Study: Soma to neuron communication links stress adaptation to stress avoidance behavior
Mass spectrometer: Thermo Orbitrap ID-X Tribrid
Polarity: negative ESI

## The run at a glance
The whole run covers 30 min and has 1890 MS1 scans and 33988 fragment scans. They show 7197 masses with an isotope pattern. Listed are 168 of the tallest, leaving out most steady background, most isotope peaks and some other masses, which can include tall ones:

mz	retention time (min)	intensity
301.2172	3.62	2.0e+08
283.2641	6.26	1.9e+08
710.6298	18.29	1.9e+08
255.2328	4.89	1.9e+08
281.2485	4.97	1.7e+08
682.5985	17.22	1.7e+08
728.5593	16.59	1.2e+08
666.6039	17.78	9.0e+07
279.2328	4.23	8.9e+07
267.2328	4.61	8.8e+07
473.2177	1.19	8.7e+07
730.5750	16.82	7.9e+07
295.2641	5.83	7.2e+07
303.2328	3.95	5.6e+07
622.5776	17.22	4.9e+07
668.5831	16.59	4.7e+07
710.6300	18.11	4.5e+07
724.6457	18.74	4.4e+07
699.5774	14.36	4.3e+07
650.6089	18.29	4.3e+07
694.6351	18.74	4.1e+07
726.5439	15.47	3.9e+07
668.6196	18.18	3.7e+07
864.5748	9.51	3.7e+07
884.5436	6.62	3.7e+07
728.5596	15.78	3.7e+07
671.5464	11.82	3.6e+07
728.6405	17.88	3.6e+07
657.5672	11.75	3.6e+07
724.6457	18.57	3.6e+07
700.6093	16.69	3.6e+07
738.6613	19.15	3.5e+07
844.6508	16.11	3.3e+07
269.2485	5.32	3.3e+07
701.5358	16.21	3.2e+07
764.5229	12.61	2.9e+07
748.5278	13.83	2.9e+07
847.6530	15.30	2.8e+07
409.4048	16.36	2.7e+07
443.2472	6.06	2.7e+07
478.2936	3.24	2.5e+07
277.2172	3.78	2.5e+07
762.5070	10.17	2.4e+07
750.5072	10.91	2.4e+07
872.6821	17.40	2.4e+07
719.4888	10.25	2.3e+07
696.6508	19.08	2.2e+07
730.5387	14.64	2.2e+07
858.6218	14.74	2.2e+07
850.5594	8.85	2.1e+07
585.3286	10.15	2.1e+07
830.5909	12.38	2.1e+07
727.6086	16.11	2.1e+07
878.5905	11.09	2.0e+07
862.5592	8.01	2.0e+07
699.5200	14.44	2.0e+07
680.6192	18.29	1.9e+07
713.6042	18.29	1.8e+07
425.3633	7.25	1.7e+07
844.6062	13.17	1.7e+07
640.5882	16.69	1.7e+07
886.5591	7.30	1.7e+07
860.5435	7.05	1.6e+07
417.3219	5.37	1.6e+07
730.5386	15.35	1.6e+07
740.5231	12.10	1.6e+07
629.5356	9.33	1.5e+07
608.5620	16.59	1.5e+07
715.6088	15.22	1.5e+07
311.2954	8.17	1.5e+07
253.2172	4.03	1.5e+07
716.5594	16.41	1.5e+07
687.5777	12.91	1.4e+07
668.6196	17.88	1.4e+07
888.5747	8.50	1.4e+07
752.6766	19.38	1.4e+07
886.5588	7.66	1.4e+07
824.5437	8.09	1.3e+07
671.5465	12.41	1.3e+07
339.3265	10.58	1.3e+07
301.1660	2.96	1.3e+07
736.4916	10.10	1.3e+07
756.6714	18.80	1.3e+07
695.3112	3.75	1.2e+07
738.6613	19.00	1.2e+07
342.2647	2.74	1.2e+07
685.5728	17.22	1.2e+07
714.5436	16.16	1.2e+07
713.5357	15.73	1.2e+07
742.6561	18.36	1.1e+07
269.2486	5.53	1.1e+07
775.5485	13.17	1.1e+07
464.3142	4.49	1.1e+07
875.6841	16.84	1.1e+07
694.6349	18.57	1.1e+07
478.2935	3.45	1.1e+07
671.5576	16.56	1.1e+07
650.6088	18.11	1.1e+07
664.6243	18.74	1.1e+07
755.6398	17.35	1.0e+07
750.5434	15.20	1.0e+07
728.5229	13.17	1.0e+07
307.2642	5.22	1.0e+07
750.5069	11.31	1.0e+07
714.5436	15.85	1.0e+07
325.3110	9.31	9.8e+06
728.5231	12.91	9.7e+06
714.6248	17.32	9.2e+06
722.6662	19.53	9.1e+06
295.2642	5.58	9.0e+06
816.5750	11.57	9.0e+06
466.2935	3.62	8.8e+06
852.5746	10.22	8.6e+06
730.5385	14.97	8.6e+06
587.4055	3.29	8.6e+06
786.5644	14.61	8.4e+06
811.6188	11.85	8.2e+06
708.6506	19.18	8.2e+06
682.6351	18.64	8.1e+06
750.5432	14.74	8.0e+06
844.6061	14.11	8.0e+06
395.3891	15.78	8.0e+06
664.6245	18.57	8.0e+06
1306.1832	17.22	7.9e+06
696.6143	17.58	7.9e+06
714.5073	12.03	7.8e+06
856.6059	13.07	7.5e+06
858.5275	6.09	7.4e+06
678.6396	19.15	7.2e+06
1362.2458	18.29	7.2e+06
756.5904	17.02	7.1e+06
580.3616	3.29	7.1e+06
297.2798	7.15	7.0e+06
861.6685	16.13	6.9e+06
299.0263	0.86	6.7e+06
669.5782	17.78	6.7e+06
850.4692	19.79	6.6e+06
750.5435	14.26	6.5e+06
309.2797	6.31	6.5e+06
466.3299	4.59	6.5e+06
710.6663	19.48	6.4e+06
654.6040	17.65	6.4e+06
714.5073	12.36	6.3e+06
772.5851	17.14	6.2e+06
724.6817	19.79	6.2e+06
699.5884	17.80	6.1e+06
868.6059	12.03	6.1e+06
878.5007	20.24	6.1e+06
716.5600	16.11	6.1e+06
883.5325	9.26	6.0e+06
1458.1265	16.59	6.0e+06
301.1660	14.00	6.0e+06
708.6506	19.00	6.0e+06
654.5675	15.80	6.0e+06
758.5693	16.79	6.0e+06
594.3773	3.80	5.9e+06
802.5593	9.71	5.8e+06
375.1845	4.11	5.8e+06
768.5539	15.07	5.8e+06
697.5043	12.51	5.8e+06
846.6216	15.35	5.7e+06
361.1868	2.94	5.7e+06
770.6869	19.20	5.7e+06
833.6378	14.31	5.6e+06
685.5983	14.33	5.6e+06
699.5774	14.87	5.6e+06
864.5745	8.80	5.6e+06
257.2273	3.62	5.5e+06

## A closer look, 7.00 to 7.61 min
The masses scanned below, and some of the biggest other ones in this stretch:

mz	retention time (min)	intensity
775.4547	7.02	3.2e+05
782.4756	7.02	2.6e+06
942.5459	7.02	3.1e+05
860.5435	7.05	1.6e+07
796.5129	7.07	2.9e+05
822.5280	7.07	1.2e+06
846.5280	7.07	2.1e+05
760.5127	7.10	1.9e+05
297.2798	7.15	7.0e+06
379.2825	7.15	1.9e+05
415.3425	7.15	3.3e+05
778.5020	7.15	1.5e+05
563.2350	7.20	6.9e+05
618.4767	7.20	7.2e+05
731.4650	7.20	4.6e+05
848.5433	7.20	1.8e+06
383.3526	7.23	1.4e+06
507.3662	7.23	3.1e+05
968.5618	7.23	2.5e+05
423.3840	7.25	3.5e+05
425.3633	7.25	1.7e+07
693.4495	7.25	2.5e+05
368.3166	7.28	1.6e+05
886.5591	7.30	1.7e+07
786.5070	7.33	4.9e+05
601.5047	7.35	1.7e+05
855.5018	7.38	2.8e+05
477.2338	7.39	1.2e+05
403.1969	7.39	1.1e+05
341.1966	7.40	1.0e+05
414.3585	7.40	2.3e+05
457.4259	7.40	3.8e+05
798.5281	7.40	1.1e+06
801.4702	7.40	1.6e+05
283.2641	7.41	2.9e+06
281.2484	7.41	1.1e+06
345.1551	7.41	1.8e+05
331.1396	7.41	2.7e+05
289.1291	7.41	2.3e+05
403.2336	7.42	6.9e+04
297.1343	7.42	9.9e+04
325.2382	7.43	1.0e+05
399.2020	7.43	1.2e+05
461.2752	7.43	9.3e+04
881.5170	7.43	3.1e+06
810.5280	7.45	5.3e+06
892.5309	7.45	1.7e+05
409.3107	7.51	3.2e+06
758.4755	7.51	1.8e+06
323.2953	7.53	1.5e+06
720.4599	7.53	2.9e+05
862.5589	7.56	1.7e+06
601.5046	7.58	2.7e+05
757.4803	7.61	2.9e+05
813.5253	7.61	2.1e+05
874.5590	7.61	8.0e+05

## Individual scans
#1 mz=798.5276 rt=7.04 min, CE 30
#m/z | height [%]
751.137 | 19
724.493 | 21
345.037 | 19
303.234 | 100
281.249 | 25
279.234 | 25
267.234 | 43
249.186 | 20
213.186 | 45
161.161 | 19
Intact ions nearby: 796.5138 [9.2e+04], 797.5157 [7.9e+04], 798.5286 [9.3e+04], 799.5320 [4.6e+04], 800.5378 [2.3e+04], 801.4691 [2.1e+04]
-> Lipid: PC 33:4 (C41H74NO8P, [M+CH3COO]-).
Assigned peaks: 724.493 C40H71NO8P- (C3H6O2 lost); 281.249 C18H33O2-; 267.234 C17H31O2-; 249.186 C16H25O2-; 213.186 C13H25O2-

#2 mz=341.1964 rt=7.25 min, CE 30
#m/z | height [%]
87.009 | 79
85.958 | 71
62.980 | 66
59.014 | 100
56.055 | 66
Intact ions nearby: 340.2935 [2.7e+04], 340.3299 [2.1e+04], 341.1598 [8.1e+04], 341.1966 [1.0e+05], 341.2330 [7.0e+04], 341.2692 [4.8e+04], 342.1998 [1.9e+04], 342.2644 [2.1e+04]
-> Best ion formula, uncertain: C18H29O6-. The spectrum may be mixed.

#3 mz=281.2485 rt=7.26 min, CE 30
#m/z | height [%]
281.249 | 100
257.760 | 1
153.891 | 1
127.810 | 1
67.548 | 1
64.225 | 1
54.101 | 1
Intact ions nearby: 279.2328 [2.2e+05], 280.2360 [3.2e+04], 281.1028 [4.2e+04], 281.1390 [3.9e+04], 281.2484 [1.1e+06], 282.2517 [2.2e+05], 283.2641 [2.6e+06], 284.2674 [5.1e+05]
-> Best ion formula, uncertain: C18H33O2-. Another ion of the same compound would help confirm this.

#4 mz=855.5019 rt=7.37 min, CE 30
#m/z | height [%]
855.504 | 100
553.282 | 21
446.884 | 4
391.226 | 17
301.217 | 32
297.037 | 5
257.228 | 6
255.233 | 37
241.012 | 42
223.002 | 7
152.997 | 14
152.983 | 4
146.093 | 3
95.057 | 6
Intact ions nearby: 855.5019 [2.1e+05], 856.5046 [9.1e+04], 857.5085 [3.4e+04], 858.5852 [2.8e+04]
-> phosphatidylinositol; PI 16:0_20:5; C45H77O13P; [M-H]-.
Assigned peaks: 855.504 C45H76O13P- (precursor); 391.226 C19H36O6P-; 301.217 C20H29O2-; 297.037 C9H14O9P-; 257.228 C19H29-; 255.233 C16H31O2-; 241.012 C6H10O8P-; 223.002 C6H8O7P-; 152.997 C3H6O5P-

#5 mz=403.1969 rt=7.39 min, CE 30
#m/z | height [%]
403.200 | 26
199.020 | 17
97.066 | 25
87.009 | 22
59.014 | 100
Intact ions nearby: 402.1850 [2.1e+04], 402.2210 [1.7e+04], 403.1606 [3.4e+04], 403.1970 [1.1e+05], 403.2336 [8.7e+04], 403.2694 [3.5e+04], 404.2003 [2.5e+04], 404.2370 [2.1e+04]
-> Ion formula C19H31O9-; adduct and structure open.
Assigned peaks: 403.200 C19H31O9- (precursor); 97.066 C6H9O-; 87.009 C3H3O3-; 59.014 C2H3O2-

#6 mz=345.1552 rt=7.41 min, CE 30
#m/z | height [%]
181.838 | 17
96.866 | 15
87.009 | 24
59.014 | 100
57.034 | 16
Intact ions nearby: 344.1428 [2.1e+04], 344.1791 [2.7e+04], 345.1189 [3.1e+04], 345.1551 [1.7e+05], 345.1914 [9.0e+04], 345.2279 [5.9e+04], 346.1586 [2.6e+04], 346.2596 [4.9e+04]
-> Ion formula C16H25O8-; adduct and structure open.
Assigned peaks: 87.009 C3H3O3-; 59.014 C2H3O2-; 57.034 C3H5O-

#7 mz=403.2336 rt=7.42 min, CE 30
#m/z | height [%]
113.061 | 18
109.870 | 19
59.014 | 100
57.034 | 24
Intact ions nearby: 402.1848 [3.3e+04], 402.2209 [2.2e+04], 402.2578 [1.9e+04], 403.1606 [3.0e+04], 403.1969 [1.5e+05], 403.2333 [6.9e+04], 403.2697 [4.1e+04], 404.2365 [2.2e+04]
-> Best ion formula, uncertain: C20H35O8-. The spectrum may be mixed.
Assigned peaks: 113.061 C6H9O2-; 59.014 C2H3O2-; 57.034 C3H5O-

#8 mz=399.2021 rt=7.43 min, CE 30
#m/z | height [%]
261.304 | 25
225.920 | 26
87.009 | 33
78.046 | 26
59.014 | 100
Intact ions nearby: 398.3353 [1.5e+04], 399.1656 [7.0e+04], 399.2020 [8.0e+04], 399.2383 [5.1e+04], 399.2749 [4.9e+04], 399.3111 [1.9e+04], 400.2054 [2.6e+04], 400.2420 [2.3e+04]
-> Ion formula C20H31O8-; adduct and structure open.
Assigned peaks: 87.009 C3H3O3-; 59.014 C2H3O2-

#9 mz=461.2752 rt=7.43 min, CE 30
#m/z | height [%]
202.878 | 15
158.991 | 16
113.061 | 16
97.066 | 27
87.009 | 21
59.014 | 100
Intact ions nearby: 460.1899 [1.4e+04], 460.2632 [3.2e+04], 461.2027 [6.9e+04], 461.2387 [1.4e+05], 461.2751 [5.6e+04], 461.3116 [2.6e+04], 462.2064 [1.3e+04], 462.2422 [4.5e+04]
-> Tentative formulas, best first: C23H41O9- 0.82. If C23H41O9-: peaks explained: 113.061 C6H9O2-, 97.066 C6H9O-, 87.009 C3H3O3-, 59.014 C2H3O2-. The spectrum may be mixed.

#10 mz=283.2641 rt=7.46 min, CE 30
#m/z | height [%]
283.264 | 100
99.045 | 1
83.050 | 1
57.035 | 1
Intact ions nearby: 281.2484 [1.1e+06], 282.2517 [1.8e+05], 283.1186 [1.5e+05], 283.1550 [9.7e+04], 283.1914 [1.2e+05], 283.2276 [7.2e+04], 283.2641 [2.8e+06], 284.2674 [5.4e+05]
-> Ion formula C18H35O2-; adduct and structure open. May be an in-source fragment.
Assigned peaks: 283.264 C18H35O2- (precursor); 99.045 C5H7O2-; 83.050 C5H7O-; 57.035 C3H5O-

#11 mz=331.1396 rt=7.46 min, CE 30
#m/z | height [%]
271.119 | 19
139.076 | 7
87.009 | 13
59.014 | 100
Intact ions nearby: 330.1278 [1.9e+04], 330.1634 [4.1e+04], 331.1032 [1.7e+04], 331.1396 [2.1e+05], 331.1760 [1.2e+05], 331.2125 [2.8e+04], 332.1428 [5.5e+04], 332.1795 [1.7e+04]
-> Ion formula C15H23O8-; adduct and structure open.
Assigned peaks: 271.119 C13H19O6- (C2H4O2 lost); 139.076 C8H11O2-; 87.009 C3H3O3-; 59.014 C2H3O2-

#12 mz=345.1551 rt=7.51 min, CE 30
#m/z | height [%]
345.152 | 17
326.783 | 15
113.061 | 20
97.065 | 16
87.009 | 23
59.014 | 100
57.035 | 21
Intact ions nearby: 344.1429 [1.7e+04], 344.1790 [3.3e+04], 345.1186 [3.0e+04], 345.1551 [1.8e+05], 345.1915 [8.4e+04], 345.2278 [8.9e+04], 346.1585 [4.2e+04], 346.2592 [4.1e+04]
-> Ion formula C16H25O8-; adduct and structure open.
Assigned peaks: 345.152 C16H25O8- (precursor); 113.061 C6H9O2-; 97.065 C6H9O-; 87.009 C3H3O3-; 59.014 C2H3O2-; 57.035 C3H5O-

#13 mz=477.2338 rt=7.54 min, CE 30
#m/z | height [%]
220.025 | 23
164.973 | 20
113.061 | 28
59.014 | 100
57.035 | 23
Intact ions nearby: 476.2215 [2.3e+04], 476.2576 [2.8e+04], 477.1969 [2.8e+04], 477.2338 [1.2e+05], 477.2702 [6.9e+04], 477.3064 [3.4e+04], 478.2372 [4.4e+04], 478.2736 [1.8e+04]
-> Best ion formula, uncertain: C22H37O11-. A better scan would help confirm this. The spectrum may be mixed.
Assigned peaks: 113.061 C6H9O2-; 59.014 C2H3O2-; 57.035 C3H5O-

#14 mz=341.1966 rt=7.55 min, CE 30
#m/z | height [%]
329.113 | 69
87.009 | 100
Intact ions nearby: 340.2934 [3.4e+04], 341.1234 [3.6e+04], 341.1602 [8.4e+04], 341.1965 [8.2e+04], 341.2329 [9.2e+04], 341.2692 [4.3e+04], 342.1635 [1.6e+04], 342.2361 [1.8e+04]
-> Ion formula C18H29O6-; adduct and structure open. A better scan would help confirm this. The spectrum may be mixed.
Assigned peaks: 87.009 C3H3O3-

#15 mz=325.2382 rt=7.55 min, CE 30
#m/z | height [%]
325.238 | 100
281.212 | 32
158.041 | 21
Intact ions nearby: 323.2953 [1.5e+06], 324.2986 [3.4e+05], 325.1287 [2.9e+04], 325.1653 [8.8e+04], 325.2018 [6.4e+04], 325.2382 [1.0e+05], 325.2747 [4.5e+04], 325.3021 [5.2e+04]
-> Ion formula C19H33O4-; adduct and structure open. A better scan would help confirm this. The spectrum may be mixed.
Assigned peaks: 325.238 C19H33O4- (precursor); 281.212 C17H29O3- (C2H4O lost)

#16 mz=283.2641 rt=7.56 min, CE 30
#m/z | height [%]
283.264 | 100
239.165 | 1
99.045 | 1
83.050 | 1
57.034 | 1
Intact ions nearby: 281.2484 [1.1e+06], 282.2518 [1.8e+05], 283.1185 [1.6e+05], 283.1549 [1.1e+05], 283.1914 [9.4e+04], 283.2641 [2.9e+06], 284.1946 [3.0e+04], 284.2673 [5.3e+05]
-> Ion formula C18H35O2-; adduct and structure open. May be an in-source fragment.
Assigned peaks: 283.264 C18H35O2- (precursor); 99.045 C5H7O2-; 83.050 C5H7O-; 57.034 C3H5O-

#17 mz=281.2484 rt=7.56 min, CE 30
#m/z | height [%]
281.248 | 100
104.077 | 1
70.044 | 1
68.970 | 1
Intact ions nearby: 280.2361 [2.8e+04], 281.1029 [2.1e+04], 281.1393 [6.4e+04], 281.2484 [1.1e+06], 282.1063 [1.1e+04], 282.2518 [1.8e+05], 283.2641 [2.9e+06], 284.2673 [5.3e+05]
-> Best ion formula, uncertain: C18H33O2-. May be an in-source fragment.

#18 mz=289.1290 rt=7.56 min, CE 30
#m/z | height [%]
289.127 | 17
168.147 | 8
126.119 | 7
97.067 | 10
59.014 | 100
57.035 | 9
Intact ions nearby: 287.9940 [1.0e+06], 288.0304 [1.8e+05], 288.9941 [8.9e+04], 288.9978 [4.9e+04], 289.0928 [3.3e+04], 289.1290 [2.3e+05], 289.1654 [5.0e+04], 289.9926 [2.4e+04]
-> Best ion formula, uncertain: C13H21O7-. The spectrum may be mixed.
Assigned peaks: 289.127 C13H21O7- (precursor); 97.067 C6H9O-; 59.014 C2H3O2-; 57.035 C3H5O-

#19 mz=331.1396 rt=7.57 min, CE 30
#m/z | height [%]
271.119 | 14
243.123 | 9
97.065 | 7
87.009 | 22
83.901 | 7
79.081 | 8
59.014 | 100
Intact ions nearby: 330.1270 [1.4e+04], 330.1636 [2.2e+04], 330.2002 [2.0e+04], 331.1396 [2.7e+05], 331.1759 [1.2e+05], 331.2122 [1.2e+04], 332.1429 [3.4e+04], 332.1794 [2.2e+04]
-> Ion formula C15H23O8-; adduct and structure open.
Assigned peaks: 271.119 C13H19O6- (C2H4O2 lost); 243.123 C12H19O5- (C3H4O3 lost); 97.065 C6H9O-; 87.009 C3H3O3-; 59.014 C2H3O2-

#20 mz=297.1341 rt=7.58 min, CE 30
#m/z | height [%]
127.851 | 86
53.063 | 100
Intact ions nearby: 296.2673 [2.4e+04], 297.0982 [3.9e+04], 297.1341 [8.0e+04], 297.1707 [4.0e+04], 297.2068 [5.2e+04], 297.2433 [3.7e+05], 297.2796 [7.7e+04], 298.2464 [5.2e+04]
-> Ion formula C15H21O6-; adduct and structure open. A better scan would help confirm this. The spectrum may be mixed.

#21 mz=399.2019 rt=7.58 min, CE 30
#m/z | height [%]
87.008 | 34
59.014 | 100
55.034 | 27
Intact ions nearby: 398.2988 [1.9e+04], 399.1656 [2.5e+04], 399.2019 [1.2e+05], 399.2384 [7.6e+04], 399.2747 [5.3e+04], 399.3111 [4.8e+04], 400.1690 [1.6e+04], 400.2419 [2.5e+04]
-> Best ion formula, uncertain: C20H31O8-. The spectrum may be mixed.
Assigned peaks: 87.008 C3H3O3-; 59.014 C2H3O2-

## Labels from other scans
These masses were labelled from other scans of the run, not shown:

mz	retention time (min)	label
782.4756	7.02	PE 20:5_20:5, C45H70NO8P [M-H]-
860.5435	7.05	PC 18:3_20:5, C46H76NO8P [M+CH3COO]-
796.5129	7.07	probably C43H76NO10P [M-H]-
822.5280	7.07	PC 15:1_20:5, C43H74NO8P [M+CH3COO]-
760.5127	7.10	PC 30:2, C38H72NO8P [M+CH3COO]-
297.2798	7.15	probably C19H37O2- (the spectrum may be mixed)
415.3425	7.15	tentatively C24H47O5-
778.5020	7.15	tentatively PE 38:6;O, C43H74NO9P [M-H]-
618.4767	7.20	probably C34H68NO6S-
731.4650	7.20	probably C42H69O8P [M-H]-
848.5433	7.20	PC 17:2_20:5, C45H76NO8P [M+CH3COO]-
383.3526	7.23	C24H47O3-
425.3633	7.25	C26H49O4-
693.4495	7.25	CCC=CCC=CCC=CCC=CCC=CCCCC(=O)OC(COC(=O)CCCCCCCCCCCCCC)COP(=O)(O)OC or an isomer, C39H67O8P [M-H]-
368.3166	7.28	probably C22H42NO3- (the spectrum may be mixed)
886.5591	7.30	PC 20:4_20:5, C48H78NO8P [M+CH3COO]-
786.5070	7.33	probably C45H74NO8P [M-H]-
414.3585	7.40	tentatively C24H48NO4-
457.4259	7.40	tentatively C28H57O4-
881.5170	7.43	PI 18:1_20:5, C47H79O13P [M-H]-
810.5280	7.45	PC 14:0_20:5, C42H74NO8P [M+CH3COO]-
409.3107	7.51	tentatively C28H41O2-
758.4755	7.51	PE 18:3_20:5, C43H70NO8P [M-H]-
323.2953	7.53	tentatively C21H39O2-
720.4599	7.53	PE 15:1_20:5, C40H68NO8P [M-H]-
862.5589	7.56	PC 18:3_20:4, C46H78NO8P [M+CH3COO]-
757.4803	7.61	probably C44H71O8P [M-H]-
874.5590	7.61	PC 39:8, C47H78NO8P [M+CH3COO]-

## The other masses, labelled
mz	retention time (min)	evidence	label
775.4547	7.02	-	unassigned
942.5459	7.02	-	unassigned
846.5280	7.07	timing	probably [M+HCOO]- of the molecule that gives 860.5435 (PC 18:3_20:5)
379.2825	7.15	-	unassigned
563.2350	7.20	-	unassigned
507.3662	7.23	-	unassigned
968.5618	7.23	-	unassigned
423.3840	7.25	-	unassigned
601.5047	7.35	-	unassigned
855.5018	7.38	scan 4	PI 16:0_20:5, C45H77O13P [M-H]-
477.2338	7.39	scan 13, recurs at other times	tentatively C22H37O11- (the spectrum may be mixed) (perhaps background, or a peak's tail)
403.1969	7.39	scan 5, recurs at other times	C19H31O9- (perhaps background, or a peak's tail)
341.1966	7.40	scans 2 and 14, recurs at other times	tentatively C18H29O6- (the spectrum may be mixed) (perhaps background, or a peak's tail)
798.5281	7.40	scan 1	PC 33:4, C41H74NO8P [M+CH3COO]-
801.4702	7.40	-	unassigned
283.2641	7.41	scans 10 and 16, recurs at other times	C18H35O2- (perhaps background, or a peak's tail)
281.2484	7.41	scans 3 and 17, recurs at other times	tentatively C18H33O2- (perhaps background, or a peak's tail)
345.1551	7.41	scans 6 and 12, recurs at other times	C16H25O8- (perhaps background, or a peak's tail)
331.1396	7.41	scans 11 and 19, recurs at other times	C15H23O8- (perhaps background, or a peak's tail)
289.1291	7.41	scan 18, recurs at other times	tentatively C13H21O7- (the spectrum may be mixed) (perhaps background, or a peak's tail)
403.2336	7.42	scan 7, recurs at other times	tentatively C20H35O8- (the spectrum may be mixed) (perhaps background, or a peak's tail)
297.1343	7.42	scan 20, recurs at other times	probably C15H21O6- (the spectrum may be mixed) (perhaps background, or a peak's tail)
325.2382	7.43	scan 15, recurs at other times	probably C19H33O4- (the spectrum may be mixed) (perhaps background, or a peak's tail)
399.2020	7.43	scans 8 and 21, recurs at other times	C20H31O8- (perhaps background, or a peak's tail)
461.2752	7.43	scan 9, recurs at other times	unassigned (perhaps background, or a peak's tail)
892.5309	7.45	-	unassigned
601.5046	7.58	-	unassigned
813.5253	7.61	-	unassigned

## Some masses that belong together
- At 7.05 min, 2 masses probably come from one molecule, PC 18:3_20:5 (C46H76NO8P): 860.5435 [M+CH3COO]- and 846.5280 [M+HCOO]-.